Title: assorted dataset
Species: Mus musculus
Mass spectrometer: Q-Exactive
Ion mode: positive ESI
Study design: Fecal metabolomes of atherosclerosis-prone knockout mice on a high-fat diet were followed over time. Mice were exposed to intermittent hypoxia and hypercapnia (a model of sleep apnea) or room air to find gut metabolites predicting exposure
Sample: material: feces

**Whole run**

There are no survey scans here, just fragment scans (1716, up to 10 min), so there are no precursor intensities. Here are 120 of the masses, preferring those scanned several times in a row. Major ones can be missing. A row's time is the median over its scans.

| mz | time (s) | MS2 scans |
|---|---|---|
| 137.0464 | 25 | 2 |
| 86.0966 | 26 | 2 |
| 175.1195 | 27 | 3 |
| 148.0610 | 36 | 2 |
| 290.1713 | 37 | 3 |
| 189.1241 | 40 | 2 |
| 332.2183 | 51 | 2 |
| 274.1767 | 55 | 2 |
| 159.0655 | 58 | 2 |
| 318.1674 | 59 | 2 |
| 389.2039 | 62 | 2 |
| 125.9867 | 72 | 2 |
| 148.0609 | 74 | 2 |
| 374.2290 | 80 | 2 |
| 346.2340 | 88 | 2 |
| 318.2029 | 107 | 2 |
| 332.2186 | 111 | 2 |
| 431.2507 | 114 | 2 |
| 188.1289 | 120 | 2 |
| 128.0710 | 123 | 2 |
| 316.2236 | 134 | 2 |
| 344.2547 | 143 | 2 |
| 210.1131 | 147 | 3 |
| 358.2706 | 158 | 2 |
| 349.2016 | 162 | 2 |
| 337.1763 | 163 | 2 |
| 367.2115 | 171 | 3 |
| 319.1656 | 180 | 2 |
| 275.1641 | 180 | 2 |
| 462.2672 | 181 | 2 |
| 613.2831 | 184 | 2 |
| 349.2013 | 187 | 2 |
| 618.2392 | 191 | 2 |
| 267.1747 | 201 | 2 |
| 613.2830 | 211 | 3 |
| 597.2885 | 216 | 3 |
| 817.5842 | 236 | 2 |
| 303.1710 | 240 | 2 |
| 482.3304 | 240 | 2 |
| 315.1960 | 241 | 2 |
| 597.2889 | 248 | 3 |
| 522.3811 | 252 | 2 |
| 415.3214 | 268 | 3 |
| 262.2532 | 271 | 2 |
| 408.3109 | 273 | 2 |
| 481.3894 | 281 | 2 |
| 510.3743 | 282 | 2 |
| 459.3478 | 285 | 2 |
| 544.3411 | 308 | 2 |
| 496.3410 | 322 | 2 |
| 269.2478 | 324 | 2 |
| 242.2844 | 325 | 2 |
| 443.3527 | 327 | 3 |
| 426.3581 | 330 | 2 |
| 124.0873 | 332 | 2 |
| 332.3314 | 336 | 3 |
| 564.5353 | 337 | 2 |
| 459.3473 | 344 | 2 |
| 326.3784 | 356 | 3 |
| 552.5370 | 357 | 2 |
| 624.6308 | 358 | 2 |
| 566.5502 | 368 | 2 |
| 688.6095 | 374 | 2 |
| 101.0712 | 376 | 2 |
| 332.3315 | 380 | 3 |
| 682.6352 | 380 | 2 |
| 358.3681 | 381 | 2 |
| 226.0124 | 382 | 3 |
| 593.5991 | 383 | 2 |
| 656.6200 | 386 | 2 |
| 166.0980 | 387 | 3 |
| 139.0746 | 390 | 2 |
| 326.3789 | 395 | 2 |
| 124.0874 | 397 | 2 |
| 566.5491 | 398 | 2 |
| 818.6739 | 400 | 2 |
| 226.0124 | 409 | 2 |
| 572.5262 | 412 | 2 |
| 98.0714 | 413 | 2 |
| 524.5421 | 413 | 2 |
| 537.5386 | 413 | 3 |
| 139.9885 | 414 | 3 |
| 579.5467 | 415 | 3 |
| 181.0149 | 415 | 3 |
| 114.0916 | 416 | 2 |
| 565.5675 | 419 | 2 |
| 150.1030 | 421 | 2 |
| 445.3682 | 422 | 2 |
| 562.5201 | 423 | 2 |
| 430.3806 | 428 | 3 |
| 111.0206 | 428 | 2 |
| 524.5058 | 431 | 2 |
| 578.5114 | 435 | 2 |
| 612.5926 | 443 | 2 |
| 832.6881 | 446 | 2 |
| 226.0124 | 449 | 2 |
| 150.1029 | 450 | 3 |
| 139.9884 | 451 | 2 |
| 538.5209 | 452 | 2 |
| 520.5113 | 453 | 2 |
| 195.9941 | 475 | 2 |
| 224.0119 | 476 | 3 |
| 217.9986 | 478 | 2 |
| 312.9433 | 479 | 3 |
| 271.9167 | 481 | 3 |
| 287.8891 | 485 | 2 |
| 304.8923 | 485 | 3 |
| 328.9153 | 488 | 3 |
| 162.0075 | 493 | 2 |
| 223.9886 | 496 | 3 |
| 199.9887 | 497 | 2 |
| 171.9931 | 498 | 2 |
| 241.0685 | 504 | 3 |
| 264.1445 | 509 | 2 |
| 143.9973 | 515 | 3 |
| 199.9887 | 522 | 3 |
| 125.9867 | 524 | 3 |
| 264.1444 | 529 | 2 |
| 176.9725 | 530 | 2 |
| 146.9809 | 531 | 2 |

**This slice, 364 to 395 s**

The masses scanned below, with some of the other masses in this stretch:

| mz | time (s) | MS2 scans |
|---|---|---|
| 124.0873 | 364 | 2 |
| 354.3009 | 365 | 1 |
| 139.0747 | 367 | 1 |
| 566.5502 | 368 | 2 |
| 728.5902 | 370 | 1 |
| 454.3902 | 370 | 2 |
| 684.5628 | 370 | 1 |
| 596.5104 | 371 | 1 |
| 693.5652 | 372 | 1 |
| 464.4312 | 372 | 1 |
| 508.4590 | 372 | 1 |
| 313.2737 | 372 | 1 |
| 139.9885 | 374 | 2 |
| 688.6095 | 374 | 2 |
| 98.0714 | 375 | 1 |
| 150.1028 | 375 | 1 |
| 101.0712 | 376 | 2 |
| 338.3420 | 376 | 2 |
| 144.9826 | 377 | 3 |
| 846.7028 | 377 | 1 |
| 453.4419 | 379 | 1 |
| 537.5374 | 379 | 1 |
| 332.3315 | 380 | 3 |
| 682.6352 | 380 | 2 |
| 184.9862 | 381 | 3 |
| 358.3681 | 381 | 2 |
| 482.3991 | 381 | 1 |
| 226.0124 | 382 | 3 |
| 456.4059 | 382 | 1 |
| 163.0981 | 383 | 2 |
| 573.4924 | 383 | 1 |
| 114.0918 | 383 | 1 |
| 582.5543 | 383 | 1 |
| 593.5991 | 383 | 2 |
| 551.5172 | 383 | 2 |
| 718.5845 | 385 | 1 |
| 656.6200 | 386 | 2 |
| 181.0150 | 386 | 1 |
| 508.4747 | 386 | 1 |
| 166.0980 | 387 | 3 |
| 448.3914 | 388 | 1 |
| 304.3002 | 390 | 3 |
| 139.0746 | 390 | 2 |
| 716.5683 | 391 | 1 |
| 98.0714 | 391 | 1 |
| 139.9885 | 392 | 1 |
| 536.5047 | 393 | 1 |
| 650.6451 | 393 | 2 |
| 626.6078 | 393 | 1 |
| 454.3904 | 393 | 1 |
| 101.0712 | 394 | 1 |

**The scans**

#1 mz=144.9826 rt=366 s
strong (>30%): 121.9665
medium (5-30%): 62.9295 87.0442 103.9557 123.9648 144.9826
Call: Reads as inorganic or metal-containing ion. (p = 0.80)

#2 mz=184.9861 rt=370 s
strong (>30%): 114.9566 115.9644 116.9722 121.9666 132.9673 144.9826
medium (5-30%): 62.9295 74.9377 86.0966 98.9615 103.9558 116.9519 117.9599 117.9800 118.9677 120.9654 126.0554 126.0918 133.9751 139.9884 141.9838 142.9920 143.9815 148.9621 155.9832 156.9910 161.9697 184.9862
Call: Reads as inorganic or metal-containing ion. (p = 0.80)

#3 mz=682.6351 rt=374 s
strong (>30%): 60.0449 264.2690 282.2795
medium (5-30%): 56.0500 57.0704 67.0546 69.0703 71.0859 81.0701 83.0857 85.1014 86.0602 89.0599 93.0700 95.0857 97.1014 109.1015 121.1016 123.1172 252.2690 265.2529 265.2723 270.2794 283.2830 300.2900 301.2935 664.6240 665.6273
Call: A weak lead: Cer 42:1;O4, C42H83NO5, [M+H]+. (p = 0.53).
Peak formulas, by exact mass:
  664.6240 C42H82NO4+ loss of H2O
  300.2900 C18H38NO2+
  282.2795 C18H36NO+
  270.2794 C17H36NO+
  265.2529 C18H33O+
  264.2690 C18H34N+
  252.2690 C17H34N+
  123.1172 C9H15+
  121.1016 C9H13+
  109.1015 C8H13+
  97.1014 C7H13+
  95.0857 C7H11+
  93.0700 C7H9+
  86.0602 C4H8NO+
  85.1014 C6H13+
  83.0857 C6H11+
  81.0701 C6H9+
  71.0859 C5H11+
  69.0703 C5H9+
  67.0546 C5H7+
  60.0449 C2H6NO+
  57.0704 C4H9+
  56.0500 C3H6N+

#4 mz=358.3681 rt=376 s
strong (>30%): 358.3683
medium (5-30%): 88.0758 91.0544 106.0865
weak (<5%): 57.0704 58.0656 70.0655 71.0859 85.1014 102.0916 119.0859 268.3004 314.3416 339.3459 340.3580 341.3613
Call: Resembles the [M+H]+ spectrum of Lauryldiethanolamine (CCCCCCCCCCCCN(CCO)CCO, m/z 274.2741); the precursor differs by +C6H12. Formula C22H47NO2, [M+H]+. The formula is firmer than the structure.
Peak formulas, by exact mass:
  358.3683 C22H48NO2+ (precursor)
  340.3580 C22H46NO+ loss of H2O
  314.3416 C20H44NO+ loss of C2H4O
  106.0865 C4H12NO2+
  102.0916 C5H12NO+
  88.0758 C4H10NO+
  85.1014 C6H13+
  71.0859 C5H11+
  70.0655 C4H8N+
  58.0656 C3H8N+
  57.0704 C4H9+

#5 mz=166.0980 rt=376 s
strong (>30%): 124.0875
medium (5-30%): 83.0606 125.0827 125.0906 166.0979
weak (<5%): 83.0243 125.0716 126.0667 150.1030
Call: Ion C8H12N3O+, likely [M+H]+ of C8H11N3O; structure open. (p = 0.89).
Peak formulas, by exact mass:
  166.0979 C8H12N3O+ (precursor)
  126.0667 C5H8N3O+ loss of C3H4
  125.0716 C6H9N2O+ loss of C2H3N
  124.0875 C6H10N3+ loss of C2H2O
  83.0606 C4H7N2+ loss of C4H5NO
  83.0243 C3H3N2O+ loss of C5H9N
Ranked candidates for C8H11N3O [M+H]+:
  N-(2,5-dimethylpyrimidin-4-yl)acetamide, CC(=O)Nc1nc(C)ncc1C (in silico) (9%)
  CC(=O)Nc1cnc(C)nc1C (in silico) (4%)
  CC(=O)Nc1nc(C)cnc1C (in silico) (4%)
  not listed (83%)

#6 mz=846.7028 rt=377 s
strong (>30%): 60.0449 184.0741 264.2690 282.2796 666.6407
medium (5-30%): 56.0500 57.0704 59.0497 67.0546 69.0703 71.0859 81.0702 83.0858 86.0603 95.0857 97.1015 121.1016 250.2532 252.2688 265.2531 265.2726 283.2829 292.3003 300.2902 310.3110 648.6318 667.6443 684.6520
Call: Precursor loses C6H12O6 to 666.6407. By mass alone: 121.1016 C9H13+, 97.1015 C7H13+, 95.0857 C7H11+, 86.0603 C4H8NO+, 83.0858 C6H11+, 81.0702 C6H9+, 71.0859 C5H11+, 69.0703 C5H9+, 67.0546 C5H7+, 60.0449 C2H6NO+, 59.0497 C3H7O+, 57.0704 C4H9+, 56.0500 C3H6N+.

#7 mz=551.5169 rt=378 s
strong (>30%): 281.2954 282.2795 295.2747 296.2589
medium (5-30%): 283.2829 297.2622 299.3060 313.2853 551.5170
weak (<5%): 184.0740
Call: Best ion formula, uncertain: C34H67N2O3+. (p = 0.59).
Peak formulas, by exact mass:
  551.5170 C34H67N2O3+ (precursor)
  313.2853 C18H37N2O2+
  299.3060 C18H39N2O+
  296.2589 C18H34NO2+
  295.2747 C18H35N2O+
  282.2795 C18H36NO+
  281.2954 C18H37N2+

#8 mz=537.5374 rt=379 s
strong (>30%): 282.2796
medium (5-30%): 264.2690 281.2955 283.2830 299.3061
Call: Best ion formula, uncertain: C34H69N2O2+. (p = 0.63).
Peak formulas, by exact mass:
  299.3061 C18H39N2O+
  282.2796 C18H36NO+
  281.2955 C18H37N2+
  264.2690 C18H34N+
Ranked candidates for C34H68N2O2 [M+H]+:
  N-[2-(hexadecanoylamino)ethyl]hexadecanamide, CCCCCCCCCCCCCCCC(=O)NCCNC(=O)CCCCCCCCCCCCCCC (33%)
  N-(2-aminoethyl)-N-hexadecanoylhexadecanamide, CCCCCCCCCCCCCCCC(=O)N(CCN)C(=O)CCCCCCCCCCCCCCC (4%)
  not listed (63%)

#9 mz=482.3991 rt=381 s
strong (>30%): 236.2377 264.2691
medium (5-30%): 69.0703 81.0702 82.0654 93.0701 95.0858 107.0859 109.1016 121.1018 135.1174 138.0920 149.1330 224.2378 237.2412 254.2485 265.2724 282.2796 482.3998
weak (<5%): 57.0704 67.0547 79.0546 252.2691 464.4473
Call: Ranked ion formulas (unconfirmed): C32H52NO2+ 0.66. Under C32H52NO2+: assigned ions: 282.2796 C18H36NO+, 264.2691 C18H34N+, 254.2485 C16H32NO+, 252.2691 C17H34N+, 236.2377 C16H30N+, 224.2378 C15H30N+, 149.1330 C11H17+, 138.0920 C8H12NO+, 135.1174 C10H15+, 121.1018 C9H13+, 109.1016 C8H13+, 107.0859 C8H11+, 95.0858 C7H11+, 93.0701 C7H9+, 82.0654 C5H8N+, 81.0702 C6H9+, 79.0546 C6H7+, 69.0703 C5H9+, 67.0547 C5H7+, 57.0704 C4H9+.

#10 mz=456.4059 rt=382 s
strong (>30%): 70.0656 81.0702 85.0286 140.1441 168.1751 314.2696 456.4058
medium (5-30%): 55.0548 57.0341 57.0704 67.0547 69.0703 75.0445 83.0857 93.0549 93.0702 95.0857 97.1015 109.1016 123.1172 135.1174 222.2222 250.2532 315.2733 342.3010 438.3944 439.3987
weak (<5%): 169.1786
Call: Best ion formula, uncertain: C27H54NO4+. (p = 0.69).
Peak formulas, by exact mass:
  456.4058 C27H54NO4+ (precursor)
  438.3944 C27H52NO3+ loss of H2O
  342.3010 C20H40NO3+
  314.2696 C18H36NO3+
  250.2532 C17H32N+
  222.2222 C15H28N+
  168.1751 C11H22N+
  140.1441 C9H18N+
  135.1174 C10H15+
  123.1172 C9H15+
  109.1016 C8H13+
  97.1015 C7H13+
  95.0857 C7H11+
  93.0702 C7H9+
  93.0549 C3H9O3+
  85.0286 C4H5O2+
  83.0857 C6H11+
  81.0702 C6H9+
  75.0445 C3H7O2+
  70.0656 C4H8N+
  69.0703 C5H9+
  67.0547 C5H7+
  57.0704 C4H9+
  57.0341 C3H5O+
  55.0548 C4H7+

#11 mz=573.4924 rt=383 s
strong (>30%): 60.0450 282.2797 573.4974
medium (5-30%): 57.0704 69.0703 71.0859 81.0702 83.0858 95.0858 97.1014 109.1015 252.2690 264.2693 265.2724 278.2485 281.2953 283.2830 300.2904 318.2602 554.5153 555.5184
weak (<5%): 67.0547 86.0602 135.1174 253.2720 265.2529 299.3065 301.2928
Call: By mass alone: 135.1174 C10H15+, 109.1015 C8H13+, 97.1014 C7H13+, 95.0858 C7H11+, 86.0602 C4H8NO+, 83.0858 C6H11+, 81.0702 C6H9+, 71.0859 C5H11+, 69.0703 C5H9+, 67.0547 C5H7+, 60.0450 C2H6NO+, 57.0704 C4H9+.

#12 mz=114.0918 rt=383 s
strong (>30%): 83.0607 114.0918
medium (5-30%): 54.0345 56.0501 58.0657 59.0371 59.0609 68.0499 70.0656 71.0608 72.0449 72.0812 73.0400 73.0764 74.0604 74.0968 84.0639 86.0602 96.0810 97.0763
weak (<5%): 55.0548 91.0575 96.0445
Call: Ion C6H12NO+, likely [M+H]+ of C6H11NO; structure open.

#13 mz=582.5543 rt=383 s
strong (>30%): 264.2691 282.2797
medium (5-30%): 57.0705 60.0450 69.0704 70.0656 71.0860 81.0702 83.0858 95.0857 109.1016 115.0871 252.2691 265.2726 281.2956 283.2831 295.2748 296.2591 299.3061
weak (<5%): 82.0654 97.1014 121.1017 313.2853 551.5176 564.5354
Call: By mass alone: 115.0871 C5H11N2O+, 109.1016 C8H13+, 95.0857 C7H11+, 83.0858 C6H11+, 81.0702 C6H9+, 71.0860 C5H11+, 70.0656 C4H8N+, 69.0704 C5H9+, 60.0450 C2H6NO+, 57.0705 C4H9+.

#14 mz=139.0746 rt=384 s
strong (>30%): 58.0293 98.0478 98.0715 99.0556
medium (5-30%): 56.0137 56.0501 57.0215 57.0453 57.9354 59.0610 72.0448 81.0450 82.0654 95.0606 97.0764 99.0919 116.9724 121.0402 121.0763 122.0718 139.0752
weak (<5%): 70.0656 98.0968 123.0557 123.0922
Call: By mass alone: 122.0718 C6H8N3+, 99.0556 C4H7N2O+, 98.0715 C4H8N3+, 97.0764 C5H9N2+, 95.0606 C5H7N2+, 82.0654 C5H8N+, 81.0450 C4H5N2+, 72.0448 C3H6NO+, 59.0610 C2H7N2+.

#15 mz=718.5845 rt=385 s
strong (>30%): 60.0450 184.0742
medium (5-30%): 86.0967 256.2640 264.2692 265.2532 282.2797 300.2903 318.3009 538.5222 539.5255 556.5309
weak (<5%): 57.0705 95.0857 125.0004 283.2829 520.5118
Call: Precursor loses C6H12O6 to 538.5222. Ranked ion formulas (unconfirmed): C40H80NO9+ 0.85. The first would be C40H79NO9 as [M+H]+. Under C40H80NO9+: assigned ions: 556.5309 C34H70NO4+, 538.5222 C34H68NO3+, 520.5118 C34H66NO2+, 318.3009 C18H40NO3+, 300.2903 C18H38NO2+, 282.2797 C18H36NO+, 265.2532 C18H33O+, 264.2692 C18H34N+, 256.2640 C16H34NO+, 95.0857 C7H11+, 86.0967 C5H12N+, 60.0450 C2H6NO+, 57.0705 C4H9+. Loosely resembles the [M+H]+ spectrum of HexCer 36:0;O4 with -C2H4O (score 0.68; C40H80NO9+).

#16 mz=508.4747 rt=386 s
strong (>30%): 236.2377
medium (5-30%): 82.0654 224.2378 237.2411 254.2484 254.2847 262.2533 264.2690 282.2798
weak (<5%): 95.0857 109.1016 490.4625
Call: A weak lead: Cer 32:2;O2, C32H61NO3, [M+H]+. (p = 0.67).
Peak formulas, by exact mass:
  490.4625 C32H60NO2+ loss of H2O
  282.2798 C18H36NO+
  264.2690 C18H34N+
  262.2533 C18H32N+
  254.2847 C17H36N+
  254.2484 C16H32NO+
  236.2377 C16H30N+
  224.2378 C15H30N+
  109.1016 C8H13+
  95.0857 C7H11+
  82.0654 C5H8N+

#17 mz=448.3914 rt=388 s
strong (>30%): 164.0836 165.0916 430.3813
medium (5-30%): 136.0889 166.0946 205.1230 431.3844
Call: Precursor loses H2O to 430.3813. Ranked ion formulas (unconfirmed): C27H50N3O2+ 0.72. The first would be C27H49N3O2 as [M+H]+. Under C27H50N3O2+: fragment formulas: 430.3813 C27H48N3O+, 205.1230 C13H17O2+, 165.0916 C10H13O2+.

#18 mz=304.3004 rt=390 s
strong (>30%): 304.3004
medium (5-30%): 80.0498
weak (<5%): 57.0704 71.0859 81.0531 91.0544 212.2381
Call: Ion formula C21H38N+; adduct and structure open. (p = 1.00).
Peak formulas, by exact mass:
  304.3004 C21H38N+ (precursor)
  212.2381 C14H30N+ loss of C7H8
  91.0544 C7H7+
  80.0498 C5H6N+
  71.0859 C5H11+
  57.0704 C4H9+

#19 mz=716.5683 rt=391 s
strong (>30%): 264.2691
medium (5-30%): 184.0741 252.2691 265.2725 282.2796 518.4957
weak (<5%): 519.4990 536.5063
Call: Probably HexCer 34:1;O3, C40H77NO9, as [M+H]+. (p = 0.73).
Peak formulas, by exact mass:
  536.5063 C34H66NO3+
  518.4957 C34H64NO2+
  282.2796 C18H36NO+
  264.2691 C18H34N+
  252.2691 C17H34N+

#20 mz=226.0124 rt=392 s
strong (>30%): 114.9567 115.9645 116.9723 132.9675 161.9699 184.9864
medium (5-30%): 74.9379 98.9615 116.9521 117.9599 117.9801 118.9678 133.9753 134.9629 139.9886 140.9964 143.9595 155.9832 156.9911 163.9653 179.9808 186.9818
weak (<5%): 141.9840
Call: Reads as inorganic or metal-containing ion. (p = 0.80)

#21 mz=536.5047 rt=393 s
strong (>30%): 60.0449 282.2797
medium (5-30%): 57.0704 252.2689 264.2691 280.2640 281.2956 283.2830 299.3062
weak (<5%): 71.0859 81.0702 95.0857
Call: A weak lead: Cer 34:1;O3, C34H67NO4, [M+H-H2O]+. (p = 0.56).
Peak formulas, by exact mass:
  282.2797 C18H36NO+
  280.2640 C18H34NO+
  264.2691 C18H34N+
  252.2689 C17H34N+
  95.0857 C7H11+
  81.0702 C6H9+
  71.0859 C5H11+
  60.0449 C2H6NO+
  57.0704 C4H9+

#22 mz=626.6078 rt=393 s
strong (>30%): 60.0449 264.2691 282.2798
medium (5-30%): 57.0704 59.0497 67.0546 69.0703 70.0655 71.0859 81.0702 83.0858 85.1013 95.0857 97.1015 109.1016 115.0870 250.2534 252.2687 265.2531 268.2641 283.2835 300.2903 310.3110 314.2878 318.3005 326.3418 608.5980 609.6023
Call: A weak lead: Cer 39:0;O3, C39H79NO4, [M+H]+. (p = 0.68).
Peak formulas, by exact mass:
  608.5980 C39H78NO3+ loss of H2O
  326.3418 C21H44NO+
  318.3005 C18H40NO3+
  310.3110 C20H40NO+
  300.2903 C18H38NO2+
  282.2798 C18H36NO+
  268.2641 C17H34NO+
  265.2531 C18H33O+
  264.2691 C18H34N+
  252.2687 C17H34N+
  250.2534 C17H32N+
  109.1016 C8H13+
  97.1015 C7H13+
  95.0857 C7H11+
  85.1013 C6H13+
  83.0858 C6H11+
  81.0702 C6H9+
  71.0859 C5H11+
  70.0655 C4H8N+
  69.0703 C5H9+
  67.0546 C5H7+
  60.0449 C2H6NO+
  59.0497 C3H7O+
  57.0704 C4H9+

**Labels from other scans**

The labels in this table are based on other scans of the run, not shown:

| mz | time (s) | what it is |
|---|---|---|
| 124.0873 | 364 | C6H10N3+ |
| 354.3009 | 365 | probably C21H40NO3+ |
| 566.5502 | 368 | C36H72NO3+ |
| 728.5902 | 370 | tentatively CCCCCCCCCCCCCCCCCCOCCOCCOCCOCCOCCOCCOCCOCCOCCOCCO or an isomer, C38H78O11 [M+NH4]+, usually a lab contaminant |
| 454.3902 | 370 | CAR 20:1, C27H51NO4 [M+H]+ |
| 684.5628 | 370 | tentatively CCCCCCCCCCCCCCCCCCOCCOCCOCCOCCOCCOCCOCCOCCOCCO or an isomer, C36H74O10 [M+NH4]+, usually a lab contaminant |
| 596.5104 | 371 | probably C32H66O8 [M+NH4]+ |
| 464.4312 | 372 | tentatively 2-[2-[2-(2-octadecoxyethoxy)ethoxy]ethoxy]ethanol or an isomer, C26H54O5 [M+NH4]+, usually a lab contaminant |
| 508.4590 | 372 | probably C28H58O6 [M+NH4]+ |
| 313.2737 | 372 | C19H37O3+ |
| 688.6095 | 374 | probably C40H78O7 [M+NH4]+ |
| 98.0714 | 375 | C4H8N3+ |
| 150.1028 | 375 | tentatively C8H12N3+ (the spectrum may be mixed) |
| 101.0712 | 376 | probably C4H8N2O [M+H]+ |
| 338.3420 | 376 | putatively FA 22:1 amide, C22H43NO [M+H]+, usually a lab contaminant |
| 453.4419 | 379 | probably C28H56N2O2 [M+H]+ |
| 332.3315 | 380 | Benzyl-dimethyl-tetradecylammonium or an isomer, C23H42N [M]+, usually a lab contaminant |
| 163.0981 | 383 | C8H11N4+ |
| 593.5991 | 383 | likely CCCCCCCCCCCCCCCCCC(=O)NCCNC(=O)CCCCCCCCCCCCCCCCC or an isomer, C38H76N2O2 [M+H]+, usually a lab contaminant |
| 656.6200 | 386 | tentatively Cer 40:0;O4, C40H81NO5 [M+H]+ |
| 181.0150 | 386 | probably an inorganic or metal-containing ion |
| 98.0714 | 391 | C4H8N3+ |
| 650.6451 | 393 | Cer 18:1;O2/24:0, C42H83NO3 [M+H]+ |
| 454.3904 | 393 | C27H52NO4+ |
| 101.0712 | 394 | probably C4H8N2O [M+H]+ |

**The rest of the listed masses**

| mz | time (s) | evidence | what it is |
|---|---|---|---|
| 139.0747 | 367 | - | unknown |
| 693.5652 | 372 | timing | probably [M+Na]+ of the molecule that gives 688.6095 (C40H78O7) |
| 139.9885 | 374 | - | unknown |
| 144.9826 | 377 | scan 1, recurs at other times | probably an inorganic or metal-containing ion (perhaps background, or a peak's tail) |
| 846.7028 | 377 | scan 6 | unknown |
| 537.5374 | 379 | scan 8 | tentatively C34H69N2O2+ |
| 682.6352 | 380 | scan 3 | tentatively Cer 42:1;O4, C42H83NO5 [M+H]+ |
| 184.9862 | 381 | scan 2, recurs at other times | probably an inorganic or metal-containing ion (perhaps background, or a peak's tail) |
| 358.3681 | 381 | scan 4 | probably C22H47NO2 [M+H]+ |
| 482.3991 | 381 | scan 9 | unknown |
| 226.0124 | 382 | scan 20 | probably an inorganic or metal-containing ion |
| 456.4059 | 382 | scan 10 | tentatively C27H54NO4+ |
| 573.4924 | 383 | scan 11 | unknown |
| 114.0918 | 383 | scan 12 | probably C6H11NO [M+H]+ |
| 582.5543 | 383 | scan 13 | unknown |
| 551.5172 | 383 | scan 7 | tentatively C34H67N2O3+ |
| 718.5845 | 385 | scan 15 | unknown |
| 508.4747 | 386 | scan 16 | tentatively Cer 32:2;O2, C32H61NO3 [M+H]+ |
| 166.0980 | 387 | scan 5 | probably C8H11N3O [M+H]+ |
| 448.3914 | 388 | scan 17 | unknown |
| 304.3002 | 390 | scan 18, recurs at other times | C21H38N+ (perhaps background, or a peak's tail) |
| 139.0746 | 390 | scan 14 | unknown |
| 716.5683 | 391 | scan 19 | likely HexCer 34:1;O3, C40H77NO9 [M+H]+ |
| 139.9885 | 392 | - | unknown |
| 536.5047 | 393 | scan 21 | tentatively Cer 34:1;O3, C34H67NO4 [M+H-H2O]+ |
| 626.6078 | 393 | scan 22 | tentatively Cer 39:0;O3, C39H79NO4 [M+H]+ |

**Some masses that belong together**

- At 374 s, 2 masses probably come from one molecule, C40H78O7: 688.6095 [M+NH4]+ and 693.5652 [M+Na]+.